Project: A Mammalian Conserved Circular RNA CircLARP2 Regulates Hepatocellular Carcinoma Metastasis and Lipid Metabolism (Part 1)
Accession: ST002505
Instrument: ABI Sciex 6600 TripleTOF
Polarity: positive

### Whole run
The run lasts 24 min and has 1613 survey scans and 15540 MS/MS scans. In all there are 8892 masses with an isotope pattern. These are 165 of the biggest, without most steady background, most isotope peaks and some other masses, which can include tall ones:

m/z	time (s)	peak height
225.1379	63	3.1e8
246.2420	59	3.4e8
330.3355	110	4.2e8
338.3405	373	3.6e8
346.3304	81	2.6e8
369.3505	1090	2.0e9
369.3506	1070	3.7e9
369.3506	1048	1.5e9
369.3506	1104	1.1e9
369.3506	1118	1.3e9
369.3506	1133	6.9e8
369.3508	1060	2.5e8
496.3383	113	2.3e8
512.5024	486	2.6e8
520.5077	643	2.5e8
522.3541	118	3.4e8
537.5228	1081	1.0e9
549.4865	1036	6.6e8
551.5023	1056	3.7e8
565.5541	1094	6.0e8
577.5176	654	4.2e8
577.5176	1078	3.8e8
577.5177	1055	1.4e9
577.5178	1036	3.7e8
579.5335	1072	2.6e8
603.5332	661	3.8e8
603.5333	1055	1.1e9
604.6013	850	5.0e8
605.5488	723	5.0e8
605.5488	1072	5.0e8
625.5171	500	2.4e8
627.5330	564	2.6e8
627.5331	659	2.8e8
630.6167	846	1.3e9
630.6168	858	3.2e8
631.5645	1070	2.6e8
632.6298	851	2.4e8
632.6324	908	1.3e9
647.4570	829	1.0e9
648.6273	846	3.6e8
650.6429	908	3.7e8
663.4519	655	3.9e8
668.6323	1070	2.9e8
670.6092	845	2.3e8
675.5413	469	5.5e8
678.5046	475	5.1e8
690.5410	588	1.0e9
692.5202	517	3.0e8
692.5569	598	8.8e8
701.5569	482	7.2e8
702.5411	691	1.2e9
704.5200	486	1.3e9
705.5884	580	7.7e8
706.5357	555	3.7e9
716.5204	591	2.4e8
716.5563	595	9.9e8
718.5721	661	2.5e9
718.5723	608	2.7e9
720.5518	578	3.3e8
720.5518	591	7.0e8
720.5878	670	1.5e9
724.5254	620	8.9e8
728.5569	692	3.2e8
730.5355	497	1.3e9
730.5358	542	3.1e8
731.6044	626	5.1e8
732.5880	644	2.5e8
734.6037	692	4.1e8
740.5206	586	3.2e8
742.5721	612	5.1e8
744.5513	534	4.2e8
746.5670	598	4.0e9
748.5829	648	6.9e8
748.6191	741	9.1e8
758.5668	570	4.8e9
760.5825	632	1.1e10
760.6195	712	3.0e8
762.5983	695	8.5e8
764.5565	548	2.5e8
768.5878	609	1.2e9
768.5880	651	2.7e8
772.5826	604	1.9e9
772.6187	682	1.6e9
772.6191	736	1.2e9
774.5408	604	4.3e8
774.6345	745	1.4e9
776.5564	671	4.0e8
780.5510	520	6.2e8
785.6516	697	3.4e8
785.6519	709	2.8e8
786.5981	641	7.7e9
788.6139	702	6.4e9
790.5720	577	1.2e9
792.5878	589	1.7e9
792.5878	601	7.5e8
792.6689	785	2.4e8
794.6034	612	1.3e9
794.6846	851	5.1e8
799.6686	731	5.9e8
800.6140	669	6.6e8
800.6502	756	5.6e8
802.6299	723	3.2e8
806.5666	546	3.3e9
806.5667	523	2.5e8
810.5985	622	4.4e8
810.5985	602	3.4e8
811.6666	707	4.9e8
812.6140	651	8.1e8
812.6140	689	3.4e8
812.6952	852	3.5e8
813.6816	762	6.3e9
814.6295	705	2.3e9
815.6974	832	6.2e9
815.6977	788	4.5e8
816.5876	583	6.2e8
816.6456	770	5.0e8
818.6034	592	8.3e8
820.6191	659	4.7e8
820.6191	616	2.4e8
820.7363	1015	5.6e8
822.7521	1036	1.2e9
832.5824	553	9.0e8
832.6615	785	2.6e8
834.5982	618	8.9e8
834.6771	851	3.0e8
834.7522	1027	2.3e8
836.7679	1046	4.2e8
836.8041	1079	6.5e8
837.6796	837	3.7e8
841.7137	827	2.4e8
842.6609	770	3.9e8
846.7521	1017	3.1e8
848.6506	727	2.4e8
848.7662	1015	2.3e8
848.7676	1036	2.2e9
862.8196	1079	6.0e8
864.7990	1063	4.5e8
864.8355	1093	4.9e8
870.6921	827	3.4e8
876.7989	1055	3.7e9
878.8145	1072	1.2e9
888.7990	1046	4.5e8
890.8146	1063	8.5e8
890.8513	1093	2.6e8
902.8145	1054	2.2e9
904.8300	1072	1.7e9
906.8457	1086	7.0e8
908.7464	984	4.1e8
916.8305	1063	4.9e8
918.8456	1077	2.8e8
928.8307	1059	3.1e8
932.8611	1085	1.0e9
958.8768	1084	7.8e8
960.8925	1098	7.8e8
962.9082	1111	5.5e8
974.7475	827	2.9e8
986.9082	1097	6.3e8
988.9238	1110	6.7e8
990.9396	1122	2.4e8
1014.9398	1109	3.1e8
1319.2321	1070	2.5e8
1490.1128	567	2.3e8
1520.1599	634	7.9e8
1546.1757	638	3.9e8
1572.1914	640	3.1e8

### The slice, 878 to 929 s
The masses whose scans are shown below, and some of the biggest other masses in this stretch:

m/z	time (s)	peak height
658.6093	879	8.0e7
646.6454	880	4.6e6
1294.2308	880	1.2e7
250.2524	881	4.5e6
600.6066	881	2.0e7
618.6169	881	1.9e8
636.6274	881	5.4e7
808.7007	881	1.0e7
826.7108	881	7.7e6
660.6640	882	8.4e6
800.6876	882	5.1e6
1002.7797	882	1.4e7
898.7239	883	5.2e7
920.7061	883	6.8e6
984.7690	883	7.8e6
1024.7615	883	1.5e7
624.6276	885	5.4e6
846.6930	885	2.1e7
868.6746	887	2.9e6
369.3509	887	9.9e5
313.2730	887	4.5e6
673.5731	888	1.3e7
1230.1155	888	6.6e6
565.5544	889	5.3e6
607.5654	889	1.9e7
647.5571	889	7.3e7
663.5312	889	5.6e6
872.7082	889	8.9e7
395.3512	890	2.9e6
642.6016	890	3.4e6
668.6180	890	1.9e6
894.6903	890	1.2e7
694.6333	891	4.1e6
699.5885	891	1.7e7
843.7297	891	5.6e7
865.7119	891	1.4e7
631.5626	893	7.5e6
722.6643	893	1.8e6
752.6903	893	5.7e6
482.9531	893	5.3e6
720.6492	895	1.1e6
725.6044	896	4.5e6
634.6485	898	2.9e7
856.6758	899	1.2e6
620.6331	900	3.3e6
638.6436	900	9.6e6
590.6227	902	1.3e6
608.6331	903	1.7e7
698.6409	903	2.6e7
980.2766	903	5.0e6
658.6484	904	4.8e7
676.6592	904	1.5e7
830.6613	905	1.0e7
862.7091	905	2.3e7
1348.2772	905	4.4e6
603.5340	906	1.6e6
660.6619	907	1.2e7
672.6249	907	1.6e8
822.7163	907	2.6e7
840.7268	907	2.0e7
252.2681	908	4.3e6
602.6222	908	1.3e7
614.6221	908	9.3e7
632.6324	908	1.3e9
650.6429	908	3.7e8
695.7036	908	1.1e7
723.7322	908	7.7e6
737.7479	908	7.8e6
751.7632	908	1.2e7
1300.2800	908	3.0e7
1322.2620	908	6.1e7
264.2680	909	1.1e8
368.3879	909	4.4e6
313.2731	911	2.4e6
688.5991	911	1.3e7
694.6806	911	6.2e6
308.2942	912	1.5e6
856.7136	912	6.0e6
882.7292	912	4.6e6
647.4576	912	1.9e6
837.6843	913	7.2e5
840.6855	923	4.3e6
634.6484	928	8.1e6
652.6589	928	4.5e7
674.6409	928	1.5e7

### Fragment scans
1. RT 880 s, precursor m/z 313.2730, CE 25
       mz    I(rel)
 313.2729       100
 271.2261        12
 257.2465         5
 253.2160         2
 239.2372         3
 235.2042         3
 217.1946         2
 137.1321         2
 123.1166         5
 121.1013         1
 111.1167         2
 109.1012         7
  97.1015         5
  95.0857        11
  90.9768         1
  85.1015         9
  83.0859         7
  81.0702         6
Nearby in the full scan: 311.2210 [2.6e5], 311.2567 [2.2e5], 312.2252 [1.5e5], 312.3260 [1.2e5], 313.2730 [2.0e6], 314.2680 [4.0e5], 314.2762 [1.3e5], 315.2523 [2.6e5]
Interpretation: Probably MG 16:0, C19H38O4, as [M+H-H2O]+. Estimated probability 0.72.
Peak formulas, by exact mass: 81.0702: C6H9+; 83.0859: C6H11+; 85.1015: C6H13+; 95.0857: C7H11+; 97.1015: C7H13+; 109.1012: C8H13+; 111.1167: C8H15+; 121.1013: C9H13+; 123.1166: C9H15+; 137.1321: C10H17+; 217.1946: C16H25+; 239.2372: C16H31O+ loss of C3H6O2; 253.2160: C16H29O2+ loss of C3H8O; 271.2261: C16H31O3+ loss of C3H6; 313.2729: C19H37O3+ (precursor)

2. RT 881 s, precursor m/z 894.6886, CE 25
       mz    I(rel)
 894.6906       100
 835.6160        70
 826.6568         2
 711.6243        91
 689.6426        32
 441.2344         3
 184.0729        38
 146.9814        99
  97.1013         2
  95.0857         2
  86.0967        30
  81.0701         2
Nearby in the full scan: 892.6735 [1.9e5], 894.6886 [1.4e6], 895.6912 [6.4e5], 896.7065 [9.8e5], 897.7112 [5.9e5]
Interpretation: Probably PC 42:1, C50H98NO8P, as [M+Na]+. Another ion of the same compound would help confirm this. Estimated probability 0.89.
Peak formulas, by exact mass: 86.0967: C5H12N+; 146.9814: C2H5NaO4P+; 711.6243: C45H84NaO4+; 894.6906: C50H98NNaO8P+ (precursor)

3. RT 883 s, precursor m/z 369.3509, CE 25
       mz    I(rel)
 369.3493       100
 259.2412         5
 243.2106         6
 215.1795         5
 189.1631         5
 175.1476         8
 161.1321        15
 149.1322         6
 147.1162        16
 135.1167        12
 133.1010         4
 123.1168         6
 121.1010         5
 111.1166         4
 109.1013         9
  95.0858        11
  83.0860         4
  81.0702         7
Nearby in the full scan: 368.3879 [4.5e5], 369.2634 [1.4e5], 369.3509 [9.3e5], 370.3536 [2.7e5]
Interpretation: Small ions: 161.1321 C12H17+, 149.1322 C11H17+, 135.1167 C10H15+, 133.1010 C10H13+, 123.1168 C9H15+, 121.1010 C9H13+, 111.1166 C8H15+, 109.1013 C8H13+, 95.0858 C7H11+, 83.0860 C6H11+, 81.0702 C6H9+. Formula: undetermined. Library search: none.

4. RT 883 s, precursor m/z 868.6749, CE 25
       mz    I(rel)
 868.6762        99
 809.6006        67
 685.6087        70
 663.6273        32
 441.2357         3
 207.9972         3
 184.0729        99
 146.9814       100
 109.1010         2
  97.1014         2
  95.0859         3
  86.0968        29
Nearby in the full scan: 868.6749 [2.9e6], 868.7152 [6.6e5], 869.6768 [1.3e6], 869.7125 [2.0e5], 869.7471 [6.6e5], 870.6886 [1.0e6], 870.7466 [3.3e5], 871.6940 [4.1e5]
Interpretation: Ion formula C48H96NNaO8P+; adduct and structure open. Estimated probability 0.94. Class: Glycerophospholipids.
Peak formulas, by exact mass: 86.0968: C5H12N+; 146.9814: C2H5NaO4P+; 685.6087: C43H82NaO4+; 868.6762: C48H96NNaO8P+ (precursor)

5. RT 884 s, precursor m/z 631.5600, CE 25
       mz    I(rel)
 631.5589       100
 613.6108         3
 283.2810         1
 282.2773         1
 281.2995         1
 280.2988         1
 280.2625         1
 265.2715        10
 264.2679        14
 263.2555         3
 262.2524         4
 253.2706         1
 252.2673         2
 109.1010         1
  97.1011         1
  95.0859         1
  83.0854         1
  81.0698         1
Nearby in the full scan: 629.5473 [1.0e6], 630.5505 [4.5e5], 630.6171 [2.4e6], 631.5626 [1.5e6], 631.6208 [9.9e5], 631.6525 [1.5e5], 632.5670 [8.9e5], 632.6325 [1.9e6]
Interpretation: Small ions: 109.1010 C8H13+, 97.1011 C7H13+, 95.0859 C7H11+, 81.0698 C6H9+. Formula: undetermined. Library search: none.

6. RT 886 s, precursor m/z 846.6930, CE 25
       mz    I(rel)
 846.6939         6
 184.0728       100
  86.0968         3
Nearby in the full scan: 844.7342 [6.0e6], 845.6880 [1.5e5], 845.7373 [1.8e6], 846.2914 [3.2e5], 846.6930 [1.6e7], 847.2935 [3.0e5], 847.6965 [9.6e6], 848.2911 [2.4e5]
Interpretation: Likely formula C48H96NO8P ([M+H]+, ion C48H97NO8P+). Estimated probability 1.00. Class: Glycerophospholipids.
Peak formulas, by exact mass: 184.0728: C5H15NO4P+; 846.6939: C48H97NO8P+ (precursor)

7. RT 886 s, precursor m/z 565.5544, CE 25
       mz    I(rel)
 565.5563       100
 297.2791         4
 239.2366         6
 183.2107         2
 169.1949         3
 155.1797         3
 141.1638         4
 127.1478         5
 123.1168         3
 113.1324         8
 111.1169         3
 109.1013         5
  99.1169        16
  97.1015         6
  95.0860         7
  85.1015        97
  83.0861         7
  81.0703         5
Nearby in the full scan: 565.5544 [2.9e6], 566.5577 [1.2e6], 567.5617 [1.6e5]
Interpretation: Ion formula probably C37H73O3+. Another ion of the same compound would help confirm this. Estimated probability 0.88.
Peak formulas, by exact mass: 81.0703: C6H9+; 83.0861: C6H11+; 85.1015: C6H13+; 95.0860: C7H11+; 97.1015: C7H13+; 99.1169: C7H15+; 109.1013: C8H13+; 113.1324: C8H17+; 127.1478: C9H19+; 141.1638: C10H21+; 239.2366: C16H31O+; 565.5563: C37H73O3+ (precursor)

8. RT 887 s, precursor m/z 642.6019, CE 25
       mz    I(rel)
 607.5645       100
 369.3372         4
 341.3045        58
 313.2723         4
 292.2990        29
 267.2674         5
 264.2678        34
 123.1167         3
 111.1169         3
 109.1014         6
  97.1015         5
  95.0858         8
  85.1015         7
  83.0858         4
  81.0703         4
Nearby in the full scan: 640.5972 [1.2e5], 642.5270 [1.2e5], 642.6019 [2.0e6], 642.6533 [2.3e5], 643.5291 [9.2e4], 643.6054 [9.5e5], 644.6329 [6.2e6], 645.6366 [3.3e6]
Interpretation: Ion formula C39H80NO5+; adduct and structure open. Estimated probability 1.00. Class: Glycerolipids.
Peak formulas, by exact mass: 81.0703: C6H9+; 83.0858: C6H11+; 85.1015: C6H13+; 95.0858: C7H11+; 97.1015: C7H13+; 109.1014: C8H13+; 264.2678: C18H34N+; 267.2674: C18H35O+; 292.2990: C20H38N+; 341.3045: C21H41O3+; 607.5645: C39H75O4+ loss of H2O + NH3

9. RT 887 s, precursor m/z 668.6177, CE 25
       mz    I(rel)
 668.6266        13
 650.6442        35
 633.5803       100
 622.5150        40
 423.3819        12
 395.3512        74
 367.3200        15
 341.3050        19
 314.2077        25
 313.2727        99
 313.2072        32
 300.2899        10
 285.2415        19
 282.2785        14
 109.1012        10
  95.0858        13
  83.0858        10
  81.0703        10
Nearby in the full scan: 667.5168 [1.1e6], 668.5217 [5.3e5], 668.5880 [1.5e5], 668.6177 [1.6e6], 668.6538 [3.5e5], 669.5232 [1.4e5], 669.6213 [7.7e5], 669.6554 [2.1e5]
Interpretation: diacylglycerol; DG 16:0_22:1; C41H78O5; [M+NH4]+.
Peak formulas, by exact mass: 81.0703: C6H9+; 83.0858: C6H11+; 95.0858: C7H11+; 109.1012: C8H13+; 282.2785: C18H36NO+; 300.2899: C18H38NO2+; 341.3050: C21H41O3+; 367.3200: C23H43O3+; 395.3512: C25H47O3+; 633.5803: C41H77O4+ loss of H2O + NH3; 668.6266: C41H82NO5+ (precursor)

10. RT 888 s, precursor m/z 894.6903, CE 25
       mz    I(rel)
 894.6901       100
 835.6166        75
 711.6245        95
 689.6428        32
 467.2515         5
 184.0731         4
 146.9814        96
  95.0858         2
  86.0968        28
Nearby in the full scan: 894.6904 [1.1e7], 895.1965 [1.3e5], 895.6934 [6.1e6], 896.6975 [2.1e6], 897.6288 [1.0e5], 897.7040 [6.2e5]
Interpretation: Lipid PC 42:1 (C50H98NO8P, [M+Na]+); chains and positions are not fixed. Another ion of the same compound would help confirm this. Estimated probability 0.93.
Peak formulas, by exact mass: 86.0968: C5H12N+; 146.9814: C2H5NaO4P+; 711.6245: C45H84NaO4+; 835.6166: C47H89NaO8P+ loss of C3H9N; 894.6901: C50H98NNaO8P+ (precursor)

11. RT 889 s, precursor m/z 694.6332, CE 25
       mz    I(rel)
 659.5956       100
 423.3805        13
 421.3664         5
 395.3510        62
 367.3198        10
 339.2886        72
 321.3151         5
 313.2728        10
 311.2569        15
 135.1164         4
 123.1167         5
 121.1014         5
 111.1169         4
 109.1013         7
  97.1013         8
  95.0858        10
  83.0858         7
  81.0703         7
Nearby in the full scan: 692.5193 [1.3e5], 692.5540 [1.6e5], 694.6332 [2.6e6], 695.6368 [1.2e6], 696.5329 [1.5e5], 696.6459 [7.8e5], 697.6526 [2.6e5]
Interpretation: The fragments point to diacylglycerol: DG 18:1_22:1, C43H80O5, [M+NH4]+.
Peak formulas, by exact mass: 81.0703: C6H9+; 83.0858: C6H11+; 95.0858: C7H11+; 97.1013: C7H13+; 109.1013: C8H13+; 111.1169: C8H15+; 121.1014: C9H13+; 123.1167: C9H15+; 321.3151: C22H41O+; 339.2886: C21H39O3+; 367.3198: C23H43O3+; 395.3510: C25H47O3+; 421.3664: C27H49O3+; 659.5956: C43H79O4+ loss of H2O + NH3

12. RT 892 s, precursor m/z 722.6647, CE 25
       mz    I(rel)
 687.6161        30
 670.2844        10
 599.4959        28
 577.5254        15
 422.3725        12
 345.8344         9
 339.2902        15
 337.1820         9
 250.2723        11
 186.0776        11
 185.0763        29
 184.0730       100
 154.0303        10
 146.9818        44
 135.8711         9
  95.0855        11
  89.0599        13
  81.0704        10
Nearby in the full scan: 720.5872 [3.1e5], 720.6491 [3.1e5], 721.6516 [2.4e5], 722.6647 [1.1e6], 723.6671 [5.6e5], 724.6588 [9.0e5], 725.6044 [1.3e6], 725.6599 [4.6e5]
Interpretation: Small ions: 95.0855 C7H11+, 89.0599 C4H9O2+, 81.0704 C6H9+. Formula: undetermined. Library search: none.

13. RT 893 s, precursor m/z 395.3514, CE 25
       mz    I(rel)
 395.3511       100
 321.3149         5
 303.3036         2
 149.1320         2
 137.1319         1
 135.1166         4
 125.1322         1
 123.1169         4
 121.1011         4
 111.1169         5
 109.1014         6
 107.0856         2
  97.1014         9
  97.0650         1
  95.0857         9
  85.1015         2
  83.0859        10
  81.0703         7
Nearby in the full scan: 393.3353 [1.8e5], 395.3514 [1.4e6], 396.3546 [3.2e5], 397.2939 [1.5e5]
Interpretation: Comes out with scan 11, which has this ion among its fragments, so it may be a piece broken off in the ion source. Without that clue: Ion formula C25H47O3+; adduct and structure open. Estimated probability 1.00. Class: Glycerolipids.
Peak formulas, by exact mass: 81.0703: C6H9+; 83.0859: C6H11+; 85.1015: C6H13+; 95.0857: C7H11+; 97.0650: C6H9O+; 97.1014: C7H13+; 107.0856: C8H11+; 109.1014: C8H13+; 111.1169: C8H15+; 121.1011: C9H13+; 123.1169: C9H15+; 125.1322: C9H17+; 135.1166: C10H15+; 137.1319: C10H17+; 149.1320: C11H17+; 321.3149: C22H41O+ loss of C3H6O2; 395.3511: C25H47O3+ (precursor)

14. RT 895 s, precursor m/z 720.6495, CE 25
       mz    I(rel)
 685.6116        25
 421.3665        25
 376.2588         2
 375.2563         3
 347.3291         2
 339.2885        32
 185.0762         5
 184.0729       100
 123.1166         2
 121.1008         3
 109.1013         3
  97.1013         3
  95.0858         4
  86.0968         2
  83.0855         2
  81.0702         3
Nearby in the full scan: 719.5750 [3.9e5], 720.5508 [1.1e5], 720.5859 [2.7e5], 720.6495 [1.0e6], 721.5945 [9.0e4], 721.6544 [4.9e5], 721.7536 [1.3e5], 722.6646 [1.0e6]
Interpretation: Level 3: DG 18:1_24:2 | C45H82O5 | [M+NH4]+.
Peak formulas, by exact mass: 95.0858: C7H11+; 339.2885: C21H39O3+; 421.3665: C27H49O3+; 685.6116: C45H81O4+ loss of H2O + NH3

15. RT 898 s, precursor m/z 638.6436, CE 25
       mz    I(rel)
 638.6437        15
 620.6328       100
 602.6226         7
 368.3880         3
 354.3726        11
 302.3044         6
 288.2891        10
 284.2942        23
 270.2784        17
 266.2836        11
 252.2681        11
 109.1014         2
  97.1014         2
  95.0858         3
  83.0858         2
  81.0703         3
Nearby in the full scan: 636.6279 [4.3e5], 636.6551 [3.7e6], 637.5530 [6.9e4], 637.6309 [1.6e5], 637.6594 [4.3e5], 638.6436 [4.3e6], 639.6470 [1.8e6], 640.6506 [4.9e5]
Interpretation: Probably Cer 41:0;O2, C41H83NO3, as [M+H]+. Estimated probability 0.81.
Peak formulas, by exact mass: 252.2681: C17H34N+; 266.2836: C18H36N+; 270.2784: C17H36NO+; 284.2942: C18H38NO+; 288.2891: C17H38NO2+; 354.3726: C23H48NO+; 602.6226: C41H80NO+ loss of 2 H2O; 620.6328: C41H82NO2+ loss of H2O; 638.6437: C41H84NO3+ (precursor)

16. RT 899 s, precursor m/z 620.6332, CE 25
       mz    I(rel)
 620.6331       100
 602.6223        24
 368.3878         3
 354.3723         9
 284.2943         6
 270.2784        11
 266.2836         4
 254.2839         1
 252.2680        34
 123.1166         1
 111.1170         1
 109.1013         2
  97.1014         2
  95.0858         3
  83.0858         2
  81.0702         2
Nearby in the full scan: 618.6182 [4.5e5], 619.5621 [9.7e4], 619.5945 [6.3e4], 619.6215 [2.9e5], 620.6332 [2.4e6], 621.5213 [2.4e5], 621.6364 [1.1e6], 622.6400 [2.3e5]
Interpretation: Elutes with scan 15, and the two masses fit one molecule, C41H83NO3, as [M+H]+ there and [M+H-H2O]+ here. So this ion is probably C41H82NO2+.
Peak formulas, by exact mass: 81.0702: C6H9+; 83.0858: C6H11+; 95.0858: C7H11+; 97.1014: C7H13+; 109.1013: C8H13+; 252.2680: C17H34N+; 266.2836: C18H36N+; 270.2784: C17H36NO+; 284.2943: C18H38NO+; 354.3723: C23H48NO+; 368.3878: C24H50NO+; 602.6223: C41H80NO+ loss of H2O; 620.6331: C41H82NO2+ (precursor)

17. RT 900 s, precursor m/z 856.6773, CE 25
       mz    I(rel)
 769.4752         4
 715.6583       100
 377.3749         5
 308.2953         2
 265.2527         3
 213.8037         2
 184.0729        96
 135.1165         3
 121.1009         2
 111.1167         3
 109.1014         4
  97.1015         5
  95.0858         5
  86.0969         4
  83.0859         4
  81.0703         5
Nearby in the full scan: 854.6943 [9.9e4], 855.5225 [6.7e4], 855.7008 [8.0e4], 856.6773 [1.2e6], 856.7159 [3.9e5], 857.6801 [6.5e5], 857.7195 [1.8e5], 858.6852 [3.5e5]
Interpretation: Ion formula C49H95NO8P+; adduct and structure open. Estimated probability 0.99. Class: Glycerophospholipids.
Peak formulas, by exact mass: 81.0703: C6H9+; 83.0859: C6H11+; 95.0858: C7H11+; 97.1015: C7H13+; 184.0729: C5H15NO4P+; 715.6583: C47H87O4+

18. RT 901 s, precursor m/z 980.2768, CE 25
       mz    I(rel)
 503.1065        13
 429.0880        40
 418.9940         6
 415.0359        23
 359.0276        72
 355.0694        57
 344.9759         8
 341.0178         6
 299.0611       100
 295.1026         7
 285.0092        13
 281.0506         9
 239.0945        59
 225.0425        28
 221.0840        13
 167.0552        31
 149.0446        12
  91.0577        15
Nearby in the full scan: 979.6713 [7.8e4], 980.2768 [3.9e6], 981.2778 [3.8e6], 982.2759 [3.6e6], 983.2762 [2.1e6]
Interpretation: Likely siloxane background ion. Estimated probability 0.95.

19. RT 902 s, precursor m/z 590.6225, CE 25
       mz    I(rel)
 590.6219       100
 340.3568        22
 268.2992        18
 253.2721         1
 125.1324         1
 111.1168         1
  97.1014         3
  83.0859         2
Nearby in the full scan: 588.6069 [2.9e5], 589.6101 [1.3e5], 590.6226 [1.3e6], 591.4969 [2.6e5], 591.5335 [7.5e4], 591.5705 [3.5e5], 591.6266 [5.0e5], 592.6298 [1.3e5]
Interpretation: Ion formula C40H80NO+; adduct and structure open. Estimated probability 0.98.
Peak formulas, by exact mass: 83.0859: C6H11+; 97.1014: C7H13+; 111.1168: C8H15+; 268.2992: C18H38N+; 340.3568: C22H46NO+; 590.6219: C40H80NO+ (precursor)

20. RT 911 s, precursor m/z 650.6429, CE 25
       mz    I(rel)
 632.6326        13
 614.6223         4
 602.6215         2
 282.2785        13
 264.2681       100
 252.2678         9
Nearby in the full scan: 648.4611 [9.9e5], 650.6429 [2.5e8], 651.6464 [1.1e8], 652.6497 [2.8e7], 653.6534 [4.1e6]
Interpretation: The fragments point to ceramide: Cer 18:1;O2/24:0, C42H83NO3, [M+H]+.
Peak formulas, by exact mass: 252.2678: C17H34N+; 264.2681: C18H34N+; 282.2785: C18H36NO+; 614.6223: C42H80NO+ loss of 2 H2O; 632.6326: C42H82NO2+ loss of H2O

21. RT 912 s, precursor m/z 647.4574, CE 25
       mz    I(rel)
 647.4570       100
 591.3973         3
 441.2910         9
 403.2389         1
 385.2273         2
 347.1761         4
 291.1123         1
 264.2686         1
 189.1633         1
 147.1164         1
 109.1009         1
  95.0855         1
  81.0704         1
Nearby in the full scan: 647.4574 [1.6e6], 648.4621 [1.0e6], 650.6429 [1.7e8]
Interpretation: Tentatively Irgafos 168, CC(C)(C)c1ccc(OP(Oc2ccc(C(C)(C)C)cc2C(C)(C)C)Oc2ccc(C(C)(C)C)cc2C(C)(C)C)c(C(C)(C)C)c1 or a related isomer (C42H63O3P, [M+H]+). Estimated probability 0.53.
Peak formulas, by exact mass: 81.0704: C6H9+; 95.0855: C7H11+; 109.1009: C8H13+; 147.1164: C11H15+; 189.1633: C14H21+; 347.1761: C20H28O3P+; 403.2389: C24H36O3P+; 591.3973: C38H56O3P+ loss of C4H8; 647.4570: C42H64O3P+ (precursor)
Chance of each structure for C42H63O3P [M+H]+: Irgafos 168, CC(C)(C)c1ccc(OP(Oc2ccc(C(C)(C)C)cc2C(C)(C)C)Oc2ccc(C(C)(C)C)cc2C(C)(C)C)c(C(C)(C)C)c1, p=30%; tris(3,5-ditert-butylphenyl) phosphite, CC(C)(C)c1cc(OP(Oc2cc(C(C)(C)C)cc(C(C)(C)C)c2)Oc2cc(C(C)(C)C)cc(C(C)(C)C)c2)cc(C(C)(C)C)c1, p=7%; something else, p=63%

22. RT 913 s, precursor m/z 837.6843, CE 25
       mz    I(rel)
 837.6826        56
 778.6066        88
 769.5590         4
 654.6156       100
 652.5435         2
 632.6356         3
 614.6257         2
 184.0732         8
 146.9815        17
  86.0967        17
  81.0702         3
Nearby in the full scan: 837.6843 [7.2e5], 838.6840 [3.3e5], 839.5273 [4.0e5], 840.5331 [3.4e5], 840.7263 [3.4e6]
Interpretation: Probably SM 42:1;O2, C47H95N2O6P, as [M+Na]+. Estimated probability 0.83.
Peak formulas, by exact mass: 86.0967: C5H12N+; 146.9815: C2H5NaO4P+; 654.6156: C42H81NNaO2+; 778.6066: C44H86NNaO6P+ loss of C3H9N; 837.6826: C47H95N2NaO6P+ (precursor)

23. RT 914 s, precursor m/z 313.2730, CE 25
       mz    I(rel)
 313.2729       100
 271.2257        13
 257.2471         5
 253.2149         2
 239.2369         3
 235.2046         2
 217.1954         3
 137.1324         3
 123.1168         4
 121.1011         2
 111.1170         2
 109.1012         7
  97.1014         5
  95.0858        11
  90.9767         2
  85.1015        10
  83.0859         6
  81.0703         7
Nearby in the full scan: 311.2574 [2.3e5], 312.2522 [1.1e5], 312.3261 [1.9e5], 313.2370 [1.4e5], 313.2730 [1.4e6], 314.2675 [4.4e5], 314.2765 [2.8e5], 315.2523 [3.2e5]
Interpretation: Ion formula C19H37O3+; adduct and structure open. Estimated probability 1.00.
Peak formulas, by exact mass: 81.0703: C6H9+; 83.0859: C6H11+; 85.1015: C6H13+; 95.0858: C7H11+; 97.1014: C7H13+; 109.1012: C8H13+; 111.1170: C8H15+; 121.1011: C9H13+; 123.1168: C9H15+; 137.1324: C10H17+; 217.1954: C16H25+; 239.2369: C16H31O+ loss of C3H6O2; 257.2471: C16H33O2+ loss of C3H4O; 313.2729: C19H37O3+ (precursor)

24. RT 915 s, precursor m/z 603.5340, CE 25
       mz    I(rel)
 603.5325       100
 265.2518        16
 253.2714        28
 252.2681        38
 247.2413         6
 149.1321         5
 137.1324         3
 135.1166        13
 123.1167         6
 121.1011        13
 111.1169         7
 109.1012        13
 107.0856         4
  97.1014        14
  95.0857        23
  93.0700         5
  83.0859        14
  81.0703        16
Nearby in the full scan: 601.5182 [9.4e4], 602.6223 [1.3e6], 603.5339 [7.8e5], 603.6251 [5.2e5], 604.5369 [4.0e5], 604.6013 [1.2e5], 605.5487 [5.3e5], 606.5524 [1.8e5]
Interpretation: Ion formula probably C39H71O4+. The call may need more than this one scan. Estimated probability 0.65.
Peak formulas, by exact mass: 81.0703: C6H9+; 83.0859: C6H11+; 93.0700: C7H9+; 95.0857: C7H11+; 97.1014: C7H13+; 107.0856: C8H11+; 109.1012: C8H13+; 111.1169: C8H15+; 121.1011: C9H13+; 123.1167: C9H15+; 135.1166: C10H15+; 137.1324: C10H17+; 149.1321: C11H17+; 247.2413: C18H31+; 265.2518: C18H33O+; 603.5325: C39H71O4+ (precursor)

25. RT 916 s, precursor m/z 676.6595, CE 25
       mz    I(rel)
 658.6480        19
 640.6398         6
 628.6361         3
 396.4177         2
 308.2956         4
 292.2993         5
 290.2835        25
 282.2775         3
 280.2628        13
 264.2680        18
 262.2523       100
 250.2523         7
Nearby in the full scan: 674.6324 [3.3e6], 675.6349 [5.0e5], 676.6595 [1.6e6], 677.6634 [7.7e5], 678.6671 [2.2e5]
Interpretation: A weak lead: Cer 44:2;O2, C44H85NO3, [M+H]+. Estimated probability 0.67.
Peak formulas, by exact mass: 250.2523: C17H32N+; 262.2523: C18H32N+; 264.2680: C18H34N+; 280.2628: C18H34NO+; 290.2835: C20H36N+; 292.2993: C20H38N+; 640.6398: C44H82NO+ loss of 2 H2O; 658.6480: C44H84NO2+ loss of H2O

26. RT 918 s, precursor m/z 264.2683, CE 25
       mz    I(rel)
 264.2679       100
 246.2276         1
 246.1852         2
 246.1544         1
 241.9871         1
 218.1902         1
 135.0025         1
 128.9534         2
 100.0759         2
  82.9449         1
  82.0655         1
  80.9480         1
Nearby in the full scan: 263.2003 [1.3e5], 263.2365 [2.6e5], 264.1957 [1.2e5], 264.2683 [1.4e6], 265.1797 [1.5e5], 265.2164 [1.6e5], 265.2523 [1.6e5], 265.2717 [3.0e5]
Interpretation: Elutes with scan 20, whose fragments include this mass, so it may be a piece formed before the scan. From this scan alone: Ion formula probably C18H34N+. The call may need more than this one scan.

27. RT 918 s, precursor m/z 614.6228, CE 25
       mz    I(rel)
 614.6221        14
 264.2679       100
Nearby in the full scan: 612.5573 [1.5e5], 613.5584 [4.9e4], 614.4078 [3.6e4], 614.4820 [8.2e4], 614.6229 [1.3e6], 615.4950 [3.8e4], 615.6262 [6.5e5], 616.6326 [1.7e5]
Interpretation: Appears at about the same time as scan 20, and together they fit one molecule, C42H83NO3, as [M+H]+ there and [M+H-2H2O]+ here. Probably Cer 42:1;O2, C42H83NO3, as [M+H-2H2O]+. This scan alone may not settle the call. Estimated probability 0.82.
Peak formulas, by exact mass: 264.2679: C18H34N+; 614.6221: C42H80NO+ (precursor)

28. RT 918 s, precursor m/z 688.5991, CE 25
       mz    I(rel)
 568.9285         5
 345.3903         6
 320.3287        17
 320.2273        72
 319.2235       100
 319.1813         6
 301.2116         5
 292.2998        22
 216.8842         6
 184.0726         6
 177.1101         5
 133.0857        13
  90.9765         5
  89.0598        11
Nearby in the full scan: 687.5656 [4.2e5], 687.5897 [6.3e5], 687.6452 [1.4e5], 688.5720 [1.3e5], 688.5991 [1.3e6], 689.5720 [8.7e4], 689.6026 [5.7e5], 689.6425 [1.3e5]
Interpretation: Ion formula C42H83KNO3+; adduct and structure open. Another ion of the same compound would help confirm this.

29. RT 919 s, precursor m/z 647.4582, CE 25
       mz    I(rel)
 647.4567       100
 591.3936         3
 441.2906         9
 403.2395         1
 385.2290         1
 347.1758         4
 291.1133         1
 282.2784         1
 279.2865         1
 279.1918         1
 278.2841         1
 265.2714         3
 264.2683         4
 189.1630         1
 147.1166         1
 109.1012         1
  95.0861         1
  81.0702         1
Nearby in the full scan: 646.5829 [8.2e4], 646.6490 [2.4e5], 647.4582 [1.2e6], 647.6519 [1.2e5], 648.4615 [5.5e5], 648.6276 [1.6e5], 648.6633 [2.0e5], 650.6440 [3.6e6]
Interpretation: Likely formula C42H63O3P ([M+H]+, ion C42H64O3P+).

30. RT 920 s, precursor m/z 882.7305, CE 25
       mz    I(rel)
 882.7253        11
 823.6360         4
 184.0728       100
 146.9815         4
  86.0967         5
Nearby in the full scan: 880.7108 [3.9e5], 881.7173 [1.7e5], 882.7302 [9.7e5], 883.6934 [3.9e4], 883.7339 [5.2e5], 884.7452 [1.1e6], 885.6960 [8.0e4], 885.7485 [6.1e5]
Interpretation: Likely formula C52H100NO7P ([M+H]+, ion C52H101NO7P+). Estimated probability 0.85. Class: Glycerophospholipids.
Peak formulas, by exact mass: 86.0967: C5H12N+; 184.0728: C5H15NO4P+; 882.7253: C52H101NO7P+ (precursor)

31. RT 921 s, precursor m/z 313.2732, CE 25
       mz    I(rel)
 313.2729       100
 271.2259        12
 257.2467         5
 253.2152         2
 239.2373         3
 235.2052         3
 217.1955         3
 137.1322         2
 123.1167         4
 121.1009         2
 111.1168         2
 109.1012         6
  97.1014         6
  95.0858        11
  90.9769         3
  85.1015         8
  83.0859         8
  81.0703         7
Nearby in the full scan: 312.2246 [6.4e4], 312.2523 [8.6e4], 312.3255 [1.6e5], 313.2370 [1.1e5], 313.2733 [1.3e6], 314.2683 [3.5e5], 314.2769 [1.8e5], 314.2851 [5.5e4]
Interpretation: Ion formula C19H37O3+; adduct and structure open. Possibly formed in the source. Estimated probability 1.00.
Peak formulas, by exact mass: 81.0703: C6H9+; 83.0859: C6H11+; 85.1015: C6H13+; 95.0858: C7H11+; 97.1014: C7H13+; 109.1012: C8H13+; 111.1168: C8H15+; 121.1009: C9H13+; 123.1167: C9H15+; 137.1322: C10H17+; 217.1955: C16H25+; 235.2052: C16H27O+; 239.2373: C16H31O+ loss of C3H6O2; 257.2467: C16H33O2+ loss of C3H4O; 313.2729: C19H37O3+ (precursor)

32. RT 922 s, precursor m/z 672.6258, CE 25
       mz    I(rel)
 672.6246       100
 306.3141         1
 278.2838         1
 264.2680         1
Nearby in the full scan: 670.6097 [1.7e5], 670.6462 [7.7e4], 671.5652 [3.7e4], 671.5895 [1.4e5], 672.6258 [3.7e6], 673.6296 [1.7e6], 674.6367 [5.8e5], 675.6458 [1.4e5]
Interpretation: Elutes with scan 20, and the two masses fit one molecule, C42H83NO3, as [M+H]+ there and [M+Na]+ here. A weak lead: Cer 42:1;O2, C42H83NO3, [M+Na]+. Another ion of the same compound would help confirm this. Estimated probability 0.58.
Peak formulas, by exact mass: 264.2680: C18H34N+; 278.2838: C19H36N+; 306.3141: C19H41NNa+; 672.6246: C42H83NNaO3+ (precursor)

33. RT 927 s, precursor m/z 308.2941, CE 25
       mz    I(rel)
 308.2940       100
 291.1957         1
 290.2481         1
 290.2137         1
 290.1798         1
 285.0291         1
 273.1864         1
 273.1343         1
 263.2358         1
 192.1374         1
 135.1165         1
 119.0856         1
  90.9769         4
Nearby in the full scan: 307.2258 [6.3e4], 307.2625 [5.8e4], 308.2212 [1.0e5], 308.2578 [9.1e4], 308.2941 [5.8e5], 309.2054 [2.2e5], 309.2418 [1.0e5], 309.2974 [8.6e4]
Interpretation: Ion formula probably C20H38NO+. The call may need more than this one scan.

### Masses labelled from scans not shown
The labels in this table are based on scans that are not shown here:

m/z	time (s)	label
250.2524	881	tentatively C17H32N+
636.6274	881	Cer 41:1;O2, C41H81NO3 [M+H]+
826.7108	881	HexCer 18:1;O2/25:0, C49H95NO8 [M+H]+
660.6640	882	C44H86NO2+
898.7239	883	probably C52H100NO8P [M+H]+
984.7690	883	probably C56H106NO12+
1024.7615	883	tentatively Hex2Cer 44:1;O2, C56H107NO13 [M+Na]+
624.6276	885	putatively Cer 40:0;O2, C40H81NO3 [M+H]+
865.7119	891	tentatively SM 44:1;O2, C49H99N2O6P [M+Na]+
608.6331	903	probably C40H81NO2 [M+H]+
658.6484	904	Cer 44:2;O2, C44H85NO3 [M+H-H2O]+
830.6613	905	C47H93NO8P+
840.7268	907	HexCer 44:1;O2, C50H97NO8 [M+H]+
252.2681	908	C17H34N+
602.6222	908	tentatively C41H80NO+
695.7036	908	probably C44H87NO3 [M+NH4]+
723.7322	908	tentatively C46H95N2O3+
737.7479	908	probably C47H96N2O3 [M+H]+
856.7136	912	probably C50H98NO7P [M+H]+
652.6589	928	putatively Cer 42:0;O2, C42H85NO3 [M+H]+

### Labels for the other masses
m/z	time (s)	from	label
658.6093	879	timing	probably [M+Na]+ of the molecule that gives 636.6274 (Cer 41:1;O2)
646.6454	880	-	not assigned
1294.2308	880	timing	probably [2M+Na]+ of the molecule that gives 636.6274 (Cer 41:1;O2)
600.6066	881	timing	probably [M+H-2H2O]+ of the molecule that gives 636.6274 (Cer 41:1;O2)
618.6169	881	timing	probably [M+H-H2O]+ of the molecule that gives 636.6274 (Cer 41:1;O2)
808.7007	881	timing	probably [M+H-H2O]+ of the molecule that gives 826.7108 (HexCer 18:1;O2/25:0)
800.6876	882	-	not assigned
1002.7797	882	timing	probably [M+H]+ of the molecule that gives 1024.7615 (tentatively Hex2Cer 44:1;O2)
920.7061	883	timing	probably [M+Na]+ of the molecule that gives 898.7239 (C52H100NO8P)
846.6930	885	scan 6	probably C48H96NO8P [M+H]+
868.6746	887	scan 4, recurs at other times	C48H96NNaO8P+ (perhaps background, or a peak's tail)
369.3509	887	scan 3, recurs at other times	not assigned (perhaps background, or a peak's tail)
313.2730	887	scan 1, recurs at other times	likely MG 16:0, C19H38O4 [M+H-H2O]+ (perhaps background, or a peak's tail)
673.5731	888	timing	probably [M+Na]+ of the molecule that gives 668.6180 (DG 16:0_22:1)
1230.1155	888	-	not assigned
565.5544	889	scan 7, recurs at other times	tentatively C37H73O3+ (perhaps background, or a peak's tail)
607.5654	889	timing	probably [M+H-H2O]+ of the molecule that gives 642.6016 (C39H76O5)
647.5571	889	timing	probably [M+Na]+ of the molecule that gives 642.6016 (C39H76O5)
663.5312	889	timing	probably [M+K]+ of the molecule that gives 642.6016 (C39H76O5)
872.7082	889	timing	probably [M+H]+ of the molecule that gives 894.6903 (likely PC 42:1)
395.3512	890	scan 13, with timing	C25H47O3+, probably an in-source fragment of the molecule that gives 694.6333 (DG 18:1_22:1)
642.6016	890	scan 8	C39H80NO5+, which with 647.5571, 663.5312 and 607.5654 fits [M+NH4]+ of C39H76O5
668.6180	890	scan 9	DG 16:0_22:1, C41H78O5 [M+NH4]+
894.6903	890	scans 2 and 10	likely PC 42:1, C50H98NO8P [M+Na]+
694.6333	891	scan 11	DG 18:1_22:1, C43H80O5 [M+NH4]+
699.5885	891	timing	probably [M+Na]+ of the molecule that gives 694.6333 (DG 18:1_22:1)
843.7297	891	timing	probably [M+H]+ of the molecule that gives 865.7119 (tentatively SM 44:1;O2)
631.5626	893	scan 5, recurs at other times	not assigned (perhaps background, or a peak's tail)
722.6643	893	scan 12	not assigned
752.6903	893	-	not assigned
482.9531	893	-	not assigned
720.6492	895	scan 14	DG 18:1_24:2, C45H82O5 [M+NH4]+
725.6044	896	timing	probably [M+Na]+ of the molecule that gives 720.6492 (DG 18:1_24:2)
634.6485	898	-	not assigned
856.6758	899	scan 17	C49H95NO8P+
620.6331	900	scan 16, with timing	probably [M+H-H2O]+ of the molecule that gives 638.6436 (likely Cer 41:0;O2)
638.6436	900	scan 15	likely Cer 41:0;O2, C41H83NO3 [M+H]+
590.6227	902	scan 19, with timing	probably [M+H-H2O]+ of the molecule that gives 608.6331 (C40H81NO2)
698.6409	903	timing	probably [M+Na]+ of the molecule that gives 658.6484 (Cer 44:2;O2)
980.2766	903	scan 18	probably a siloxane background ion
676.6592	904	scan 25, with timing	probably [M+H]+ of the molecule that gives 658.6484 (Cer 44:2;O2)
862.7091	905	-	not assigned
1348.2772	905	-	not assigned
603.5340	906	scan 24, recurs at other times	tentatively C39H71O4+ (perhaps background, or a peak's tail)
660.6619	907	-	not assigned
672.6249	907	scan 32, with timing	probably [M+Na]+ of the molecule that gives 650.6429 (Cer 18:1;O2/24:0)
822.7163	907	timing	probably [M+H-H2O]+ of the molecule that gives 840.7268 (HexCer 44:1;O2)
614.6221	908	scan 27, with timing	probably [M+H-2H2O]+ of the molecule that gives 650.6429 (Cer 18:1;O2/24:0)
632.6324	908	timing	probably [M+H-H2O]+ of the molecule that gives 650.6429 (Cer 18:1;O2/24:0)
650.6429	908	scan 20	Cer 18:1;O2/24:0, C42H83NO3 [M+H]+
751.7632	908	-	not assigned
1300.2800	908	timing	probably [2M+H]+ of the molecule that gives 650.6429 (Cer 18:1;O2/24:0)
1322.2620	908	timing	probably [2M+Na]+ of the molecule that gives 650.6429 (Cer 18:1;O2/24:0)
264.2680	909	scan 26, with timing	C18H34N+, probably an in-source fragment of the molecule that gives 650.6429 (Cer 18:1;O2/24:0)
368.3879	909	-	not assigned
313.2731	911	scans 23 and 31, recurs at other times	C19H37O3+ (perhaps background, or a peak's tail)
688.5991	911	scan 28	probably C42H83KNO3+
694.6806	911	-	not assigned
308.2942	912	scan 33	tentatively C20H38NO+
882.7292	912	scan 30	probably C52H100NO7P [M+H]+
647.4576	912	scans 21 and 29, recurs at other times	tentatively Irgafos 168 or an isomer, C42H63O3P [M+H]+, usually a lab contaminant (perhaps background, or a peak's tail)
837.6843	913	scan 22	likely SM 42:1;O2, C47H95N2O6P [M+Na]+
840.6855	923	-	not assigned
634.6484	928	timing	probably [M+H-H2O]+ of the molecule that gives 652.6589 (putatively Cer 42:0;O2)
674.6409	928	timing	probably [M+Na]+ of the molecule that gives 652.6589 (putatively Cer 42:0;O2)

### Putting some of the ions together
- At 881 s, 5 masses probably come from one molecule, Cer 41:1;O2 (C41H81NO3): 636.6274 [M+H]+, 658.6093 [M+Na]+, 618.6169 [M+H-H2O]+, 600.6066 [M+H-2H2O]+ and 1294.2308 [2M+Na]+.
- At 881 s, 2 masses probably come from one molecule, HexCer 18:1;O2/25:0 (C49H95NO8): 826.7108 [M+H]+ and 808.7007 [M+H-H2O]+.
- At 883 s, 2 masses probably come from one molecule, tentatively Hex2Cer 44:1;O2 (C56H107NO13): 1024.7615 [M+Na]+ and 1002.7797 [M+H]+.
- At 883 s, 2 masses probably come from one molecule, C52H100NO8P: 898.7239 [M+H]+ and 920.7061 [M+Na]+.
- At 890 s, 2 masses probably come from one molecule, likely PC 42:1 (C50H98NO8P): 894.6903 [M+Na]+ and 872.7082 [M+H]+.
- At 890 s, 2 masses probably come from one molecule, DG 16:0_22:1 (C41H78O5): 668.6180 [M+NH4]+ and 673.5731 [M+Na]+.
- At 890 s, 4 masses probably come from one molecule, C39H76O5: 642.6016 [M+NH4]+, 647.5571 [M+Na]+, 663.5312 [M+K]+ and 607.5654 [M+H-H2O]+.
- At 891 s, 3 masses probably come from one molecule, DG 18:1_22:1 (C43H80O5): 694.6333 [M+NH4]+, 699.5885 [M+Na]+ and 395.3512 fragment.
- At 891 s, 2 masses probably come from one molecule, tentatively SM 44:1;O2 (C49H99N2O6P): 865.7119 [M+Na]+ and 843.7297 [M+H]+.
- At 895 s, 2 masses probably come from one molecule, DG 18:1_24:2 (C45H82O5): 720.6492 [M+NH4]+ and 725.6044 [M+Na]+.
- At 900 s, 2 masses probably come from one molecule, likely Cer 41:0;O2 (C41H83NO3): 638.6436 [M+H]+ and 620.6331 [M+H-H2O]+.
- At 903 s, 2 masses probably come from one molecule, C40H81NO2: 608.6331 [M+H]+ and 590.6227 [M+H-H2O]+.
- At 904 s, 3 masses probably come from one molecule, Cer 44:2;O2 (C44H85NO3): 658.6484 [M+H-H2O]+, 676.6592 [M+H]+ and 698.6409 [M+Na]+.
- At 907 s, 2 masses probably come from one molecule, HexCer 44:1;O2 (C50H97NO8): 840.7268 [M+H]+ and 822.7163 [M+H-H2O]+.
- At 908 s, 7 masses probably come from one molecule, Cer 18:1;O2/24:0 (C42H83NO3): 650.6429 [M+H]+, 672.6249 [M+Na]+, 632.6324 [M+H-H2O]+, 614.6221 [M+H-2H2O]+, 1300.2800 [2M+H]+, 1322.2620 [2M+Na]+ and 264.2680 fragment.
- At 928 s, 3 masses probably come from one molecule, putatively Cer 42:0;O2 (C42H85NO3): 652.6589 [M+H]+, 674.6409 [M+Na]+ and 634.6484 [M+H-H2O]+.